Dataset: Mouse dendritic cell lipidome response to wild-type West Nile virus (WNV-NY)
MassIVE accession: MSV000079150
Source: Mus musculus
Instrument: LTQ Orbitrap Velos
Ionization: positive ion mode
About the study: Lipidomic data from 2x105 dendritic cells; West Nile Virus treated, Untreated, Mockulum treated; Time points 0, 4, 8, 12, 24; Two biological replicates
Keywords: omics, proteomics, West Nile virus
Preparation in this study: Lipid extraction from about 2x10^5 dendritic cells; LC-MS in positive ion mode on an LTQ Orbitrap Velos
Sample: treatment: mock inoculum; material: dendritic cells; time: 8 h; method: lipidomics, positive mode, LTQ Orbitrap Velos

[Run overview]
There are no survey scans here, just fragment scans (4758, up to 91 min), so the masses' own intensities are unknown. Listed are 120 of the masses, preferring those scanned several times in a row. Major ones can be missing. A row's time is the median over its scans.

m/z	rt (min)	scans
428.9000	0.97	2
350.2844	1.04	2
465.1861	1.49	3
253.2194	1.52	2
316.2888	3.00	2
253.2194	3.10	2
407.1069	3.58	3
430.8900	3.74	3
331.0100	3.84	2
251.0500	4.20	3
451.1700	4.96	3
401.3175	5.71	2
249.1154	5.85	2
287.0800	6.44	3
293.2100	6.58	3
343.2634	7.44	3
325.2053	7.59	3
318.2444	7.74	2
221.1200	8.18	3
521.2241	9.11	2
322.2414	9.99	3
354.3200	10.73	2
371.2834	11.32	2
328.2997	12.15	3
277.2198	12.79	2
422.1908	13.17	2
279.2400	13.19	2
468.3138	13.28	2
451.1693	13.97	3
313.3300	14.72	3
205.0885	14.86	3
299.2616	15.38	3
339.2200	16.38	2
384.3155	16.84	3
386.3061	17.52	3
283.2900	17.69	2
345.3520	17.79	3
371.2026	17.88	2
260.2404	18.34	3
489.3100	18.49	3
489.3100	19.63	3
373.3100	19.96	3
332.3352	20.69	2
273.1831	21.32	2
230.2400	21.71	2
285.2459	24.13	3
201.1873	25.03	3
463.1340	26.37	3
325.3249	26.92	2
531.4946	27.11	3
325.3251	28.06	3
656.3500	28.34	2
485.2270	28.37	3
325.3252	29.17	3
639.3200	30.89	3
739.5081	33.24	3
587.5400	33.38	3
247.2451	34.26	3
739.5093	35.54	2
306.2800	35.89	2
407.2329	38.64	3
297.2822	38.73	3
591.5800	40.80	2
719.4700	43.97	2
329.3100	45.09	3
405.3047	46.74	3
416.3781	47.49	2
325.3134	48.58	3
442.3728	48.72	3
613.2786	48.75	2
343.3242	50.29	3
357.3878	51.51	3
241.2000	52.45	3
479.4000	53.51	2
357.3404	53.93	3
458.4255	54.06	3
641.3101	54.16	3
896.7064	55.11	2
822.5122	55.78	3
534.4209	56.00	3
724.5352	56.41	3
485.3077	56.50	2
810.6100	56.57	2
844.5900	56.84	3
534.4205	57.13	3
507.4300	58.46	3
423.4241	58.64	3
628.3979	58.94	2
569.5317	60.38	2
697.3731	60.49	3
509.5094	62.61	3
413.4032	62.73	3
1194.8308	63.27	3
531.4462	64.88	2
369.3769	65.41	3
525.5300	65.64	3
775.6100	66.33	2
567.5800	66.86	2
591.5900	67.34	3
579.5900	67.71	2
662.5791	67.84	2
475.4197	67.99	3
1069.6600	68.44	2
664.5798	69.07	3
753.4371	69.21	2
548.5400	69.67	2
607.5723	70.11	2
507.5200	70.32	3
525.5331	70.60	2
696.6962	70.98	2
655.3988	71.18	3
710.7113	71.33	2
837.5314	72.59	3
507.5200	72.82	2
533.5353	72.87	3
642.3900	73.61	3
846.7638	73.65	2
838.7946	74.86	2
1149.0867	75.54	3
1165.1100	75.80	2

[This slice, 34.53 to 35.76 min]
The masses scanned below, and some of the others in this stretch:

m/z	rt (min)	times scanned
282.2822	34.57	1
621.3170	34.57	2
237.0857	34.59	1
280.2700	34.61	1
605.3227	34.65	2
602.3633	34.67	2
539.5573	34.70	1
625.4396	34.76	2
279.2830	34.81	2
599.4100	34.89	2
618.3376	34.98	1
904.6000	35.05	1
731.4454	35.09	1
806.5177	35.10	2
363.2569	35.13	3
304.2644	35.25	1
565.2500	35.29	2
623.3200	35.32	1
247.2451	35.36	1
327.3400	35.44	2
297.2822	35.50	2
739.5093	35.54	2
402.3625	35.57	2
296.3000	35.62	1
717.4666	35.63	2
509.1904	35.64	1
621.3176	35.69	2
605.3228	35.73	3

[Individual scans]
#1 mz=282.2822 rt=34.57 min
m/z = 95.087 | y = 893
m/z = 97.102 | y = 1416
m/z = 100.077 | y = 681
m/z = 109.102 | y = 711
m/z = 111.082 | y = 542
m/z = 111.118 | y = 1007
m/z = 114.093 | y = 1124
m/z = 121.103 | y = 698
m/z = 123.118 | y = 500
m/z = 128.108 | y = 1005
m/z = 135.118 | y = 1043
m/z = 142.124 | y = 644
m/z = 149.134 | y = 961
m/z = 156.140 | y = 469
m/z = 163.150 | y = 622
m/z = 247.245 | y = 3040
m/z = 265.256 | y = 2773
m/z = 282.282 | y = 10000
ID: A weak lead: FA 18:1 amide, C18H35NO, [M+H]+. Confidence 0.53.
Assigned peaks:
- 95.087 C7H11+
- 97.102 C7H13+
- 100.077 C5H10NO+
- 109.102 C8H13+
- 111.082 C7H11O+
- 111.118 C8H15+
- 114.093 C6H12NO+
- 121.103 C9H13+
- 123.118 C9H15+
- 128.108 C7H14NO+
- 135.118 C10H15+
- 142.124 C8H16NO+
- 149.134 C11H17+
- 156.140 C9H18NO+
- 247.245 C18H31+ (H2O + NH3 lost)
- 265.256 C18H33O+ (NH3 lost)
- 282.282 C18H36NO+ (precursor)

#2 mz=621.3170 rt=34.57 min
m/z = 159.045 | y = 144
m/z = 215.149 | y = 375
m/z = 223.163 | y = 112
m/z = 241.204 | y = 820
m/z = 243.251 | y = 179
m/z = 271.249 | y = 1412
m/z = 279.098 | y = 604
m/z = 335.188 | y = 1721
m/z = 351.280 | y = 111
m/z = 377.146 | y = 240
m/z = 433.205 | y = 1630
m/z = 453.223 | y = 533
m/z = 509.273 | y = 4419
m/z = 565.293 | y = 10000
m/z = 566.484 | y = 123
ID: Ion C33H51O7P2+, likely [M+H]+ of C33H50O7P2; structure open. A better scan would help confirm this. Confidence 0.89.
Assigned peaks:
- 565.293 C30H47O6P2+ (C3H4O lost)
Structure candidates for C33H50O7P2 [M+H]+, most likely first:
- CC(C)(C)c1ccc(OP2OCC3(CO2)COP(=O)(Oc2ccc(C(C)(C)C)cc2C(C)(C)C)OC3)c(C(C)(C)C)c1 0.29
- CC(C)(C)c1ccc(OP2(=O)OCC3(CO2)COP(=O)(c2ccc(C(C)(C)C)cc2C(C)(C)C)OC3)c(C(C)(C)C)c1 (in silico) 0.03
- other 0.68

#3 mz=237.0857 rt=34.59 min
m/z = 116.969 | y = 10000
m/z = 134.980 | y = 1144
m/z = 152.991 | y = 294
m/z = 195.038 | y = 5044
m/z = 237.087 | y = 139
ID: Reads as calcium adduct ion (CaC8H21O3S+). Confidence 0.93.

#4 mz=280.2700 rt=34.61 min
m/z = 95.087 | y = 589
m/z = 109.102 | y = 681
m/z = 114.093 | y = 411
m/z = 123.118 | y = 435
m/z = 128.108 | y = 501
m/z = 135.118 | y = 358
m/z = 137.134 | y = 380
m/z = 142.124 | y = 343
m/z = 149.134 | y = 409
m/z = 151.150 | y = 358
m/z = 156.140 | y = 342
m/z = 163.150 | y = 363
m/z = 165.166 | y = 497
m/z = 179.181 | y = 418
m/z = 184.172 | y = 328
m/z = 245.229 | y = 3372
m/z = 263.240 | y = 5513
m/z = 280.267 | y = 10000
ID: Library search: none. Formula: undetermined.

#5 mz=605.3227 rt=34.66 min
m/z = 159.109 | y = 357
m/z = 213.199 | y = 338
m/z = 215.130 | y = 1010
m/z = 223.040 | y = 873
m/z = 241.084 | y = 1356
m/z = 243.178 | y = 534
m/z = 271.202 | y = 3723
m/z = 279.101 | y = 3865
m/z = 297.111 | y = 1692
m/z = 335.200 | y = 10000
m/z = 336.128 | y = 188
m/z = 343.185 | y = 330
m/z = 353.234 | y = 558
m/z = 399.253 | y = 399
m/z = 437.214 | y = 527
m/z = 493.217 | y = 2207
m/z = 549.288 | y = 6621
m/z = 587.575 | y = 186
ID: The ion is C33H51O6P2+. A better scan would help confirm this.

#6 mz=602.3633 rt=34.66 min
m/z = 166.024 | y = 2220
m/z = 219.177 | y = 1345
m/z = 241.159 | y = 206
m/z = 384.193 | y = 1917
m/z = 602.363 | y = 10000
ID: Tentatively Cn1c(=O)n(Cc2cc(C(C)(C)C)c(O)c(C(C)(C)C)c2)c(=O)n(Cc2cc(C(C)(C)C)c(O)c(C(C)(C)C)c2)c1=O or a related isomer (C34H49N3O5, [M+Na]+). Confidence 0.52.
Assigned peaks:
- 166.024 C4H5N3NaO3+
- 219.177 C15H23O+
- 602.363 C34H49N3NaO5+ (precursor)
Structure candidates for C34H49N3O5 [M+Na]+, most likely first:
- Cn1c(=O)n(Cc2cc(C(C)(C)C)c(O)c(C(C)(C)C)c2)c(=O)n(Cc2cc(C(C)(C)C)c(O)c(C(C)(C)C)c2)c1=O 0.46
- other 0.54

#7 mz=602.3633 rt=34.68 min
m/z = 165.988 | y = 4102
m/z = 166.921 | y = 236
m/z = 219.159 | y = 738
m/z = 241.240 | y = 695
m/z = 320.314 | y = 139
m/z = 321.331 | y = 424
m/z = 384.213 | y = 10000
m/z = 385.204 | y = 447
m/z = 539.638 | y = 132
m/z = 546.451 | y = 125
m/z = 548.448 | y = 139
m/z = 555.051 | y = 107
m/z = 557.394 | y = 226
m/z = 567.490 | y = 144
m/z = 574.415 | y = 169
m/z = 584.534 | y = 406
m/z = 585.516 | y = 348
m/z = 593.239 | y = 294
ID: Likely Cn1c(=O)n(Cc2cc(C(C)(C)C)c(O)c(C(C)(C)C)c2)c(=O)n(Cc2cc(C(C)(C)C)c(O)c(C(C)(C)C)c2)c1=O (C34H49N3O5, [M+Na]+). A better scan would help confirm this. Confidence 0.73.
Assigned peaks:
- 165.988 C3HN3NaO4+
Structure candidates for C34H49N3O5 [M+Na]+, most likely first:
- Cn1c(=O)n(Cc2cc(C(C)(C)C)c(O)c(C(C)(C)C)c2)c(=O)n(Cc2cc(C(C)(C)C)c(O)c(C(C)(C)C)c2)c1=O 0.73
- other 0.27

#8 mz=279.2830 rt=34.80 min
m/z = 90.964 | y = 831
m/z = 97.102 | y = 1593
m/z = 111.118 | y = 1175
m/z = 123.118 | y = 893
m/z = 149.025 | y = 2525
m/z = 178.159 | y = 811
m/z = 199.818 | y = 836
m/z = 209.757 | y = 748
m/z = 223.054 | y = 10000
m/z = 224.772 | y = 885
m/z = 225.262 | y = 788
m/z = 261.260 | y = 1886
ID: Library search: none. Formula: undetermined. Fragments with one fitting formula: 111.118 C8H15+, 97.102 C7H13+.

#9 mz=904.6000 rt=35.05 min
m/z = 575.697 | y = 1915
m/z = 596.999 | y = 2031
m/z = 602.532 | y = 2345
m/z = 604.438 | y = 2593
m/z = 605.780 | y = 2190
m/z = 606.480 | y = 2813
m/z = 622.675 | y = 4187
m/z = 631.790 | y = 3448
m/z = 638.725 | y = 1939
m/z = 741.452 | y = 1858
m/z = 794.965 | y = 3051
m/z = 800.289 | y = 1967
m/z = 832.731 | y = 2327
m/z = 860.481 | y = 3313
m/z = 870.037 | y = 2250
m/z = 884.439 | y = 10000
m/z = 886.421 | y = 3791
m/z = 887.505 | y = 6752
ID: Ion formula probably C47H87NO13P+. Some main peaks are unassigned, so the spectrum may be mixed.

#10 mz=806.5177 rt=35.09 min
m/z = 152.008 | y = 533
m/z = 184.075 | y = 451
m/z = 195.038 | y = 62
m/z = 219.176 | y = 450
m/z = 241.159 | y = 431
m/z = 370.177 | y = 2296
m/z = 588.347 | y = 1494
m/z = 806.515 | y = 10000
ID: Tentatively CC(C)Cc1cc(Cn2c(=O)n(Cc3cc(CC(C)C)c(O)c(C(C)(C)C)c3)c(=O)n(Cc3cc(CC(C)C)c(O)c(C(C)(C)C)c3)c2=O)cc(C(C)(C)C)c1O or a related isomer (C48H69N3O6, [M+Na]+). Confidence 0.51.
Assigned peaks:
- 152.008 C3H3N3NaO3+
- 806.515 C48H69N3NaO6+ (precursor)

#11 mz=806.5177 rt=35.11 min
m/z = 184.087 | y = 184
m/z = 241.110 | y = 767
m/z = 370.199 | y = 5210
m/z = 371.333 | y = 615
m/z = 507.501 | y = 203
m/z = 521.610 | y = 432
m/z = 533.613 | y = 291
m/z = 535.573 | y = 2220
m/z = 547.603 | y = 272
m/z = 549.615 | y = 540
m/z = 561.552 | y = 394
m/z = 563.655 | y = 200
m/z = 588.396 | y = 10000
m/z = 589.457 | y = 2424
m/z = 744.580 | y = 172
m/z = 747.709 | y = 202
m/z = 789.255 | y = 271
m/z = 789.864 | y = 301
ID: Ion C48H69N3NaO6+, likely [M+Na]+ of C48H69N3O6; structure open. Confidence 0.75. Class: Benzene and substituted derivatives. A better scan would help confirm this.

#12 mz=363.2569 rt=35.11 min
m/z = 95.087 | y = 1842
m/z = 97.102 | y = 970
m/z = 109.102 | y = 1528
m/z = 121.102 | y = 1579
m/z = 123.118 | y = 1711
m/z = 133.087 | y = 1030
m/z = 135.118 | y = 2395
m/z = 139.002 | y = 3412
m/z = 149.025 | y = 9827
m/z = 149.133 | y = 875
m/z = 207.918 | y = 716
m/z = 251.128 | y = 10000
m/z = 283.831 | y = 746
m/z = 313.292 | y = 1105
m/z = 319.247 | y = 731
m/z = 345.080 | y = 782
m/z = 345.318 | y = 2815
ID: Ion C22H35O4+, likely [M+H]+ of C22H34O4; structure open. A better scan would help confirm this. Confidence 0.86.
Assigned peaks:
- 95.087 C7H11+
- 97.102 C7H13+
- 109.102 C8H13+
- 121.102 C9H13+
- 123.118 C9H15+
- 135.118 C10H15+
- 149.025 C8H5O3+
- 149.133 C11H17+

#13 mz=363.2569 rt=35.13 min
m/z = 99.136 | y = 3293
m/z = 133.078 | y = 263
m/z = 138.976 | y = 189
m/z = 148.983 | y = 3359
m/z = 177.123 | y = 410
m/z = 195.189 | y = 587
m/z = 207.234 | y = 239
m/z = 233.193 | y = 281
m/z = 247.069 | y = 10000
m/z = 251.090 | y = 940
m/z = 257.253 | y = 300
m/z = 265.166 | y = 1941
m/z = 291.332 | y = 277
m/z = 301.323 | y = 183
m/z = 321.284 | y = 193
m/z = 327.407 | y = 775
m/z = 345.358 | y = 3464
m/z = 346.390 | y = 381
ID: The ion is C22H35O4+. A better scan would help confirm this. Some main peaks are unassigned, so the spectrum may be mixed.

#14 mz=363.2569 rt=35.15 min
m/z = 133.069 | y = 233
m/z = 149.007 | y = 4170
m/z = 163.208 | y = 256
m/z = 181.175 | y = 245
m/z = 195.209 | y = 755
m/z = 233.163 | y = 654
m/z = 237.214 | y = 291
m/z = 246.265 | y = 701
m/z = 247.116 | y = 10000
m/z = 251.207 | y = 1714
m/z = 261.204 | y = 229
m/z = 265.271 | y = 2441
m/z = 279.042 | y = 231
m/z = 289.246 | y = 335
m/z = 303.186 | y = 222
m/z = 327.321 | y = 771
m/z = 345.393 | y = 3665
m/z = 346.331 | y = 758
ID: The ion is C22H35O4+. A better scan would help confirm this. Some main peaks are unassigned, so the spectrum may be mixed.

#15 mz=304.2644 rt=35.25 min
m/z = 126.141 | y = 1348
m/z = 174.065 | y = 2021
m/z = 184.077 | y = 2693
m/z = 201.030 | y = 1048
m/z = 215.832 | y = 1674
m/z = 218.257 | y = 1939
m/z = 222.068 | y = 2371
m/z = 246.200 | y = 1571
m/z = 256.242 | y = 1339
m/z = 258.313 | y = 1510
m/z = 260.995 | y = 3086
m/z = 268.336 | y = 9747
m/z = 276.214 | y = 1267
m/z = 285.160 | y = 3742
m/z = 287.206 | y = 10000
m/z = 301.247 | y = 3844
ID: The ion is C18H35NNaO+. This ion alone may not settle the call. Some main peaks are unassigned, so the spectrum may be mixed.

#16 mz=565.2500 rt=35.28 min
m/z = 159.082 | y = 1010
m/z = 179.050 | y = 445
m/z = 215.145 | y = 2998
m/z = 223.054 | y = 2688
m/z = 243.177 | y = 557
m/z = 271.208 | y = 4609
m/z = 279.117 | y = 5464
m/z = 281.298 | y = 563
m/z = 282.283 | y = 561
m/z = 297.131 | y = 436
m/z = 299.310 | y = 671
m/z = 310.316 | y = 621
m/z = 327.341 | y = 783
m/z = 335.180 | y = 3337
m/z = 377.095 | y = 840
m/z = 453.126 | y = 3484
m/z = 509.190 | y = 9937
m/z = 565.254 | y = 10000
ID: Ion formula probably C29H43O7P2+. Confidence 0.58.
Assigned peaks:
- 159.082 C11H11O+
- 215.145 C15H19O+
- 243.177 C17H23O+
- 271.208 C19H27O+
- 377.095 C15H23O7P2+
- 453.126 C21H27O7P2+
- 509.190 C25H35O7P2+ (C4H8 lost)
- 565.254 C29H43O7P2+ (precursor)

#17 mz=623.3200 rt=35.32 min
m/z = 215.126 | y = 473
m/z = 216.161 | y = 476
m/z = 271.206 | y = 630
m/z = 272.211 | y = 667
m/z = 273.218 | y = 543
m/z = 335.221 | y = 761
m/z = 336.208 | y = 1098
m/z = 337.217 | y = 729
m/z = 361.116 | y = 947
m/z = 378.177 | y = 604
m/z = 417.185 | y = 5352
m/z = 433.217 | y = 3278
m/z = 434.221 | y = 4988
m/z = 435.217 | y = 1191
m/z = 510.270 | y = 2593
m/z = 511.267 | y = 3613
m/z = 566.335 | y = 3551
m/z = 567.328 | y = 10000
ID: Ion formula probably C33H51O7P2+. What was isolated is the M+2 isotope of that ion.

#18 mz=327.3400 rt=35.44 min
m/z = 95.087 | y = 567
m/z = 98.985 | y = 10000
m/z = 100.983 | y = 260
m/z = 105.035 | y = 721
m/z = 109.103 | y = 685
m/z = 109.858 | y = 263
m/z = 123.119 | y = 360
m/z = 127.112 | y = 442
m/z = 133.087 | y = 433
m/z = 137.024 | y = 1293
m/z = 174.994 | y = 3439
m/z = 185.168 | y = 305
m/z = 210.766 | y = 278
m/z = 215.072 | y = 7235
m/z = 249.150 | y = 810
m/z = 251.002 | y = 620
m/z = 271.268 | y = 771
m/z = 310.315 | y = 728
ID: The ion is C20H43N2O+. A better scan would help confirm this.

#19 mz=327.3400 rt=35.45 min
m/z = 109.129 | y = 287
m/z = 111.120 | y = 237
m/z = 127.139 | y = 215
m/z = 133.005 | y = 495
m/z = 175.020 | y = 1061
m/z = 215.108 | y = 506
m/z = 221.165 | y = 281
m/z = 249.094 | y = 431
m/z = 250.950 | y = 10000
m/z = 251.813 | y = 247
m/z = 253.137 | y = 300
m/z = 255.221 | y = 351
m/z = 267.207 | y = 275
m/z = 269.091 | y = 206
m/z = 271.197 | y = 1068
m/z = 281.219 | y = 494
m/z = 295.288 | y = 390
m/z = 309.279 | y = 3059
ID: The ion is C20H43N2O+. A better scan would help confirm this. Some main peaks are unassigned, so the spectrum may be mixed.

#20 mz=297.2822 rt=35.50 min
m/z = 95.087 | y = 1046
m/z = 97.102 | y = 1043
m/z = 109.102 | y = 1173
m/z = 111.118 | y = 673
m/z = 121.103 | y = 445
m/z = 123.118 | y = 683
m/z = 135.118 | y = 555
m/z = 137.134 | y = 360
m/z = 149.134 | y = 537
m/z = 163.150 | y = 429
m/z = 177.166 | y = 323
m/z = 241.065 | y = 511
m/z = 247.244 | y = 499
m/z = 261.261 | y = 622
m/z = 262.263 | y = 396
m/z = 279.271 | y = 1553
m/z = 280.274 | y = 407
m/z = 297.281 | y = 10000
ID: Ion C19H37O2+, likely [M+H]+ of C19H36O2; structure open. Confidence 0.85.
Assigned peaks:
- 95.087 C7H11+
- 97.102 C7H13+
- 109.102 C8H13+
- 111.118 C8H15+
- 121.103 C9H13+
- 123.118 C9H15+
- 135.118 C10H15+
- 137.134 C10H17+
- 149.134 C11H17+
- 163.150 C12H19+
- 247.244 C18H31+
- 261.261 C19H33+ (2 H2O lost)
- 279.271 C19H35O+ (H2O lost)
- 297.281 C19H37O2+ (precursor)

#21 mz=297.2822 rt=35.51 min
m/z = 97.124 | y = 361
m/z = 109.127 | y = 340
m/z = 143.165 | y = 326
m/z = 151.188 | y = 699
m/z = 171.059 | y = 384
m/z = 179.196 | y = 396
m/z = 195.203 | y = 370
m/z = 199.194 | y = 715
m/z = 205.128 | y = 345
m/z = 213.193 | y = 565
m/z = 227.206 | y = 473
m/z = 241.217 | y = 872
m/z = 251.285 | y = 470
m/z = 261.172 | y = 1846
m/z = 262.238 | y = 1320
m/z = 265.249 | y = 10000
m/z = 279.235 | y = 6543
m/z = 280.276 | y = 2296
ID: The ion is C19H37O2+. A better scan would help confirm this. Some main peaks are unassigned, so the spectrum may be mixed.

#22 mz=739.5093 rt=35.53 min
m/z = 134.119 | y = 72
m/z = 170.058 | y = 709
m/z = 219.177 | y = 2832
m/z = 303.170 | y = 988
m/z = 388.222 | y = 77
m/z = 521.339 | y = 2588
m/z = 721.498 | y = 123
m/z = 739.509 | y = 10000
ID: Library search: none. Formula candidates: C40H72N2O8P+, score 0.21.

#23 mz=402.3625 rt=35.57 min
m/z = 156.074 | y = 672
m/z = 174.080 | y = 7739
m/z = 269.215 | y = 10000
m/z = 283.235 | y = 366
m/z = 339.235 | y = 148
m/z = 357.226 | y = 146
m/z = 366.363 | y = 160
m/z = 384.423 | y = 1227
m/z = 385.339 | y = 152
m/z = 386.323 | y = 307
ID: The ion is C23H48NO4+. A better scan would help confirm this. Some main peaks are unassigned, so the spectrum may be mixed.

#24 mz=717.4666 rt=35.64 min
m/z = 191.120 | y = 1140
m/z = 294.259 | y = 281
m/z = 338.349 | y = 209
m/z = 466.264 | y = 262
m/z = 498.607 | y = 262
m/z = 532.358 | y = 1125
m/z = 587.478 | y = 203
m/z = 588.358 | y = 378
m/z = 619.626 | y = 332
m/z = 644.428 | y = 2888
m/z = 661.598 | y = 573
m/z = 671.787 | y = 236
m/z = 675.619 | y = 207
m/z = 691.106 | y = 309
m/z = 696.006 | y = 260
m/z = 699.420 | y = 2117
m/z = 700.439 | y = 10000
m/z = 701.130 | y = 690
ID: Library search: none. Formula candidates: C40H65N2O9+, score 0.19; C42H61N4O6+, score 0.13. Mass differences fit NH3 to 700.439.

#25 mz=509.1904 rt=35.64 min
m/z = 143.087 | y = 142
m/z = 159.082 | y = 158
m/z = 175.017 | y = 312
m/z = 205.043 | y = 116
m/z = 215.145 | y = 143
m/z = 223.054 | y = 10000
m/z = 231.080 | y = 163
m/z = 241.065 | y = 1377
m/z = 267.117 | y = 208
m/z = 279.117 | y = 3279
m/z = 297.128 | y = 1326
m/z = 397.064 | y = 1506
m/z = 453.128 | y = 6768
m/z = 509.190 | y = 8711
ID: Reads as metal adduct ion. Confidence 0.66.

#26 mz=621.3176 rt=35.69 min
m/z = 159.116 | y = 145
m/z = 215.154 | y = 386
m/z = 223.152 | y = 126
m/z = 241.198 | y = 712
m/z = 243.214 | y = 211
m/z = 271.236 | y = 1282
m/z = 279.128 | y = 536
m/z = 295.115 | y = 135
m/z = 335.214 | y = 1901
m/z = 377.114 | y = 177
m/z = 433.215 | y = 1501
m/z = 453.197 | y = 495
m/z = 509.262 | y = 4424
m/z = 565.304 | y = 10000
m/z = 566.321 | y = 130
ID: The ion is C33H51O7P2+. A better scan would help confirm this. Some main peaks are unassigned, so the spectrum may be mixed.

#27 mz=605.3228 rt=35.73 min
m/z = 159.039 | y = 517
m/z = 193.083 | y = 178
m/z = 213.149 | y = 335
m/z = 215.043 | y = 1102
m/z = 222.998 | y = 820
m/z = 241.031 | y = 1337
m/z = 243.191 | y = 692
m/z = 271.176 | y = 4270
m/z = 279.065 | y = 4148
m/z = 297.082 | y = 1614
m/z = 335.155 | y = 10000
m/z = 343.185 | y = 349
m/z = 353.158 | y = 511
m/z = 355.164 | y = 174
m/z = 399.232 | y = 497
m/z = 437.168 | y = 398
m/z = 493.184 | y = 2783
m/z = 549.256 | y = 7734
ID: Likely Bis (2,4-di-tert-butylphenyl) pentaerythritol diphosphite, CC(C)(C)c1ccc(OP2OCC3(CO2)COP(Oc2ccc(C(C)(C)C)cc2C(C)(C)C)OC3)c(C(C)(C)C)c1 (C33H50O6P2, [M+H]+). A better scan would help confirm this. Confidence 0.73.
Assigned peaks:
- 549.256 C29H43O6P2+ (C4H8 lost)
Structure candidates for C33H50O6P2 [M+H]+, most likely first:
- Bis (2,4-di-tert-butylphenyl) pentaerythritol diphosphite, CC(C)(C)c1ccc(OP2OCC3(CO2)COP(Oc2ccc(C(C)(C)C)cc2C(C)(C)C)OC3)c(C(C)(C)C)c1 0.73
- other 0.27

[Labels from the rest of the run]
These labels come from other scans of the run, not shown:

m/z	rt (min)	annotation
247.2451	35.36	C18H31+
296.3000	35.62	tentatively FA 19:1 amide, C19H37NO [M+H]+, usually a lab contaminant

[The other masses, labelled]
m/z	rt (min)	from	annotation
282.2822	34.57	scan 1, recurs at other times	tentatively FA 18:1 amide, C18H35NO [M+H]+, usually a lab contaminant (perhaps background, or a peak's tail)
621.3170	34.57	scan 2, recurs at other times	probably C33H50O7P2 [M+H]+ (perhaps background, or a peak's tail)
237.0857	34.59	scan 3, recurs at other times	probably a calcium adduct ion (perhaps background, or a peak's tail)
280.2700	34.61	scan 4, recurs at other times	no label (perhaps background, or a peak's tail)
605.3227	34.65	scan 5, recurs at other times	probably C33H51O6P2+ (perhaps background, or a peak's tail)
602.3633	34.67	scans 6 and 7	likely Cn1c(=O)n(Cc2cc(C(C)(C)C)c(O)c(C(C)(C)C)c2)c(=O)n(Cc2cc(C(C)(C)C)c(O)c(C(C)(C)C)c2)c1=O, C34H49N3O5 [M+Na]+, usually a lab contaminant
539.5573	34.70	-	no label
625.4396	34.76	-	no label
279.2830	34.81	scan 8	no label
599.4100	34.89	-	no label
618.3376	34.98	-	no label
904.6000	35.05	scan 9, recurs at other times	tentatively C47H87NO13P+ (the spectrum may be mixed) (perhaps background, or a peak's tail)
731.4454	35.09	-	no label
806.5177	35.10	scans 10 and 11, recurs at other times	tentatively CC(C)Cc1cc(Cn2c(=O)n(Cc3cc(CC(C)C)c(O)c(C(C)(C)C)c3)c(=O)n(Cc3cc(CC(C)C)c(O)c(C(C)(C)C)c3)c2=O)cc(C(C)(C)C)c1O or an isomer, C48H69N3O6 [M+Na]+, usually a lab contaminant (perhaps background, or a peak's tail)
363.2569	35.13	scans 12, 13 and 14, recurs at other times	probably C22H34O4 [M+H]+ (perhaps background, or a peak's tail)
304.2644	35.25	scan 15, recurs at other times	probably C18H35NNaO+ (the spectrum may be mixed) (perhaps background, or a peak's tail)
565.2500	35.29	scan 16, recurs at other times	tentatively C29H43O7P2+ (perhaps background, or a peak's tail)
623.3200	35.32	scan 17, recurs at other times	perhaps an isotope peak of C33H51O7P2+ (perhaps background, or a peak's tail)
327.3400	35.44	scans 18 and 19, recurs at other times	probably C20H43N2O+ (perhaps background, or a peak's tail)
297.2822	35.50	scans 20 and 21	probably C19H36O2 [M+H]+
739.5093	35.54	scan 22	no label
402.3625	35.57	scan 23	probably C23H48NO4+ (the spectrum may be mixed)
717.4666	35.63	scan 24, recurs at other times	no label (perhaps background, or a peak's tail)
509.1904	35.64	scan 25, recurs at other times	probably a metal adduct ion (perhaps background, or a peak's tail)
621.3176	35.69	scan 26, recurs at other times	probably C33H51O7P2+ (the spectrum may be mixed) (perhaps background, or a peak's tail)
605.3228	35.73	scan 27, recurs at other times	likely Bis (2,4-di-tert-butylphenyl) pentaerythritol diphosphite, C33H50O6P2 [M+H]+, usually a lab contaminant (perhaps background, or a peak's tail)